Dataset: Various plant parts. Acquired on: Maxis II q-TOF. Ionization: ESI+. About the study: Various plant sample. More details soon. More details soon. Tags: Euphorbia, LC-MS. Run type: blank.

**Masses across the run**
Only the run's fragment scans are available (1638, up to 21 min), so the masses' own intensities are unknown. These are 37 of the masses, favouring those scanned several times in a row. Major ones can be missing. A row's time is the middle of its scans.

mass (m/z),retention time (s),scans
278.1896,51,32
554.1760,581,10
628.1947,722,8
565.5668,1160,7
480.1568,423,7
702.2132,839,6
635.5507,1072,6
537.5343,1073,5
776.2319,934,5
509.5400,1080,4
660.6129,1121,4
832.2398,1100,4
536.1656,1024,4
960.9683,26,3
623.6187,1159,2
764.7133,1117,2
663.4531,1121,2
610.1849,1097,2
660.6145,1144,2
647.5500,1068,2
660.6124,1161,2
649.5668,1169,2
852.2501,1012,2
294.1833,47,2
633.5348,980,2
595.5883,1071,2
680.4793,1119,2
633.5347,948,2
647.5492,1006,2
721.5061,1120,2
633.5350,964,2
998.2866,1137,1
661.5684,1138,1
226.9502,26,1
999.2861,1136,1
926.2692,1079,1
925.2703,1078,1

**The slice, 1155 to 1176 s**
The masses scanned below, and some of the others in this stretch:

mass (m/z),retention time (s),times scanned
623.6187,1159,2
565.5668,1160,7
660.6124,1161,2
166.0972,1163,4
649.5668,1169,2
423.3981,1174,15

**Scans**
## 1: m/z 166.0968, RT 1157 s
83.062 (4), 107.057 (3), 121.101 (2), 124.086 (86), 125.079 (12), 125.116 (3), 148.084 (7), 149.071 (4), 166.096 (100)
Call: Likely formula C8H11N3O ([M+H]+, ion C8H12N3O+). A better scan would help confirm this. (p = 0.83).
Peaks:
- 166.096 C8H12N3O+ (precursor)
- 149.071 C8H9N2O+ (loss of NH3)
- 124.086 C6H10N3+ (loss of C2H2O)
- 83.062 C4H7N2+ (loss of C4H5NO)
Chance of each structure for C8H11N3O [M+H]+:
- N-(2,5-dimethylpyrimidin-4-yl)acetamide, CC(=O)Nc1nc(C)ncc1C (in silico) (0.08)
- CC(=O)Nc1cnc(C)nc1C (in silico) (0.04)
- CC(=O)Nc1nc(C)cnc1C (in silico) (0.03)
- none of these (0.85)

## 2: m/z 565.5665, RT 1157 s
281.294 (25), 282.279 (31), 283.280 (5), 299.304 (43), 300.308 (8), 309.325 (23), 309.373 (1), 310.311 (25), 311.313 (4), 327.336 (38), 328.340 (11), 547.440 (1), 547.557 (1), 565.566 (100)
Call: [M+H]+ of C36H72N2O2; probably N-[2-(hexadecanoylamino)ethyl]octadecanamide, CCCCCCCCCCCCCCCCCC(=O)NCCNC(=O)CCCCCCCCCCCCCCC or a near isomer. (p = 0.72).
Peaks:
- 565.566 C36H73N2O2+ (precursor)
- 327.336 C20H43N2O+
- 310.311 C20H40NO+
- 309.325 C20H41N2+
- 299.304 C18H39N2O+
- 282.279 C18H36NO+
- 281.294 C18H37N2+

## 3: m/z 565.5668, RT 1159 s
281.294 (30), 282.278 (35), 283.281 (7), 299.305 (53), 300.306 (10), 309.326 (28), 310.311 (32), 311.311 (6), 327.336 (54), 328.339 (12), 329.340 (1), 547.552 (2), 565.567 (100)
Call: [M+H]+ of C36H72N2O2; probably N-[2-(hexadecanoylamino)ethyl]octadecanamide, CCCCCCCCCCCCCCCCCC(=O)NCCNC(=O)CCCCCCCCCCCCCCC or a near isomer. (p = 0.72).
Peaks:
- 565.567 C36H73N2O2+ (precursor)
- 327.336 C20H43N2O+
- 310.311 C20H40NO+
- 309.326 C20H41N2+
- 299.305 C18H39N2O+
- 282.278 C18H36NO+
- 281.294 C18H37N2+

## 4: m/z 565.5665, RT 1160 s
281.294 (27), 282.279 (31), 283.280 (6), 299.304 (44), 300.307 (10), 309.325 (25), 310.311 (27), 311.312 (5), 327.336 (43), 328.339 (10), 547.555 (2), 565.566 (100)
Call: [M+H]+ of C36H72N2O2; probably N-[2-(hexadecanoylamino)ethyl]octadecanamide, CCCCCCCCCCCCCCCCCC(=O)NCCNC(=O)CCCCCCCCCCCCCCC or a near isomer. (p = 0.72).
Peaks:
- 565.566 C36H73N2O2+ (precursor)
- 327.336 C20H43N2O+
- 310.311 C20H40NO+
- 309.325 C20H41N2+
- 299.304 C18H39N2O+
- 282.279 C18H36NO+
- 281.294 C18H37N2+

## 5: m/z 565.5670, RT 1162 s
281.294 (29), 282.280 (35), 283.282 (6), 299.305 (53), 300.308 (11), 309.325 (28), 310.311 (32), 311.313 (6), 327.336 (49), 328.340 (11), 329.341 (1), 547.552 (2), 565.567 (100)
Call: [M+H]+ of C36H72N2O2; probably N-[2-(hexadecanoylamino)ethyl]octadecanamide, CCCCCCCCCCCCCCCCCC(=O)NCCNC(=O)CCCCCCCCCCCCCCC or a near isomer. (p = 0.72).
Peaks:
- 565.567 C36H73N2O2+ (precursor)
- 327.336 C20H43N2O+
- 310.311 C20H40NO+
- 309.325 C20H41N2+
- 299.305 C18H39N2O+
- 282.280 C18H36NO+
- 281.294 C18H37N2+

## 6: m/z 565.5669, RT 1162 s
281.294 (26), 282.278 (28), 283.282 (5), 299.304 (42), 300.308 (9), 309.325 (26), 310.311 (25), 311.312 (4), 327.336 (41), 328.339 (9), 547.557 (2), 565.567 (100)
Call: [M+H]+ of C36H72N2O2; probably N-[2-(hexadecanoylamino)ethyl]octadecanamide, CCCCCCCCCCCCCCCCCC(=O)NCCNC(=O)CCCCCCCCCCCCCCC or a near isomer. (p = 0.72).
Peaks:
- 565.567 C36H73N2O2+ (precursor)
- 547.557 C36H71N2O+ (loss of H2O)
- 327.336 C20H43N2O+
- 310.311 C20H40NO+
- 309.325 C20H41N2+
- 299.304 C18H39N2O+
- 282.278 C18H36NO+
- 281.294 C18H37N2+

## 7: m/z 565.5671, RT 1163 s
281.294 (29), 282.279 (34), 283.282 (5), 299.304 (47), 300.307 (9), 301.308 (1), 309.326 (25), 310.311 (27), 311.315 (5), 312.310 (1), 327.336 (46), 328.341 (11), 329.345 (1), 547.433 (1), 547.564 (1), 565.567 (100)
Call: [M+H]+ of C36H72N2O2; probably N-[2-(hexadecanoylamino)ethyl]octadecanamide, CCCCCCCCCCCCCCCCCC(=O)NCCNC(=O)CCCCCCCCCCCCCCC or a near isomer. (p = 0.72).
Peaks:
- 565.567 C36H73N2O2+ (precursor)
- 327.336 C20H43N2O+
- 310.311 C20H40NO+
- 309.326 C20H41N2+
- 299.304 C18H39N2O+
- 282.279 C18H36NO+
- 281.294 C18H37N2+

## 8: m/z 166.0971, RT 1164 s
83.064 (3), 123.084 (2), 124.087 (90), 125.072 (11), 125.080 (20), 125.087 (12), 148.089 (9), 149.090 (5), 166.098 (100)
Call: Likely formula C8H11N3O ([M+H]+, ion C8H12N3O+). (p = 0.93). Class: Organonitrogen compounds. A better scan would help confirm this.
Peaks:
- 166.098 C8H12N3O+ (precursor)
- 125.072 C6H9N2O+ (loss of C2H3N)
- 124.087 C6H10N3+ (loss of C2H2O)

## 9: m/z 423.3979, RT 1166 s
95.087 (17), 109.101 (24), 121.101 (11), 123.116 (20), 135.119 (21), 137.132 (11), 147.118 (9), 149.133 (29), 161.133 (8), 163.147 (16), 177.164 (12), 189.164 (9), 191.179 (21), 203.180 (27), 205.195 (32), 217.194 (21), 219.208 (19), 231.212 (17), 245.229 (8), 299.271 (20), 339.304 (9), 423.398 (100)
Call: Best ion formula, uncertain: C31H51+. (p = 0.81).
Peaks:
- 423.398 C31H51+ (precursor)
- 339.304 C25H39+ (loss of C6H12)
- 299.271 C22H35+
- 245.229 C18H29+
- 231.212 C17H27+
- 219.208 C16H27+
- 217.194 C16H25+
- 205.195 C15H25+
- 203.180 C15H23+
- 191.179 C14H23+
- 189.164 C14H21+
- 177.164 C13H21+
- 163.147 C12H19+
- 161.133 C12H17+
- 149.133 C11H17+
- 147.118 C11H15+
- 137.132 C10H17+
- 123.116 C9H15+
- 121.101 C9H13+
- 109.101 C8H13+
- 95.087 C7H11+

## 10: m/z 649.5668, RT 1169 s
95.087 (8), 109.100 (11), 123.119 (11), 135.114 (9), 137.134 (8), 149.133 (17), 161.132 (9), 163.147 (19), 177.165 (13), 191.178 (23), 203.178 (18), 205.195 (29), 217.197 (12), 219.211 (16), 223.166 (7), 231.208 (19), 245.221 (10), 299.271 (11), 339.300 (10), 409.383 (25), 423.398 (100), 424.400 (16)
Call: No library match. Formula: undetermined. Fragments with one fitting formula: 149.133 C11H17+, 95.087 C7H11+.

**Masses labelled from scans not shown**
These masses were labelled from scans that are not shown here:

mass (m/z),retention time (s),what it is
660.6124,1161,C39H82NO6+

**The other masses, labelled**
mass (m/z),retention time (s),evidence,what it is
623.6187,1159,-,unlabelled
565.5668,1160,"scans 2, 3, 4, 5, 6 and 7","likely N-[2-(hexadecanoylamino)ethyl]octadecanamide or an isomer, C36H72N2O2 [M+H]+, usually a lab contaminant"
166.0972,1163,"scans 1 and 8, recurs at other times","probably C8H11N3O [M+H]+ (perhaps background, or a peak's tail)"
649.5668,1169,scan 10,unlabelled
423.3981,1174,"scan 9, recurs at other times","tentatively C31H51+ (perhaps background, or a peak's tail)"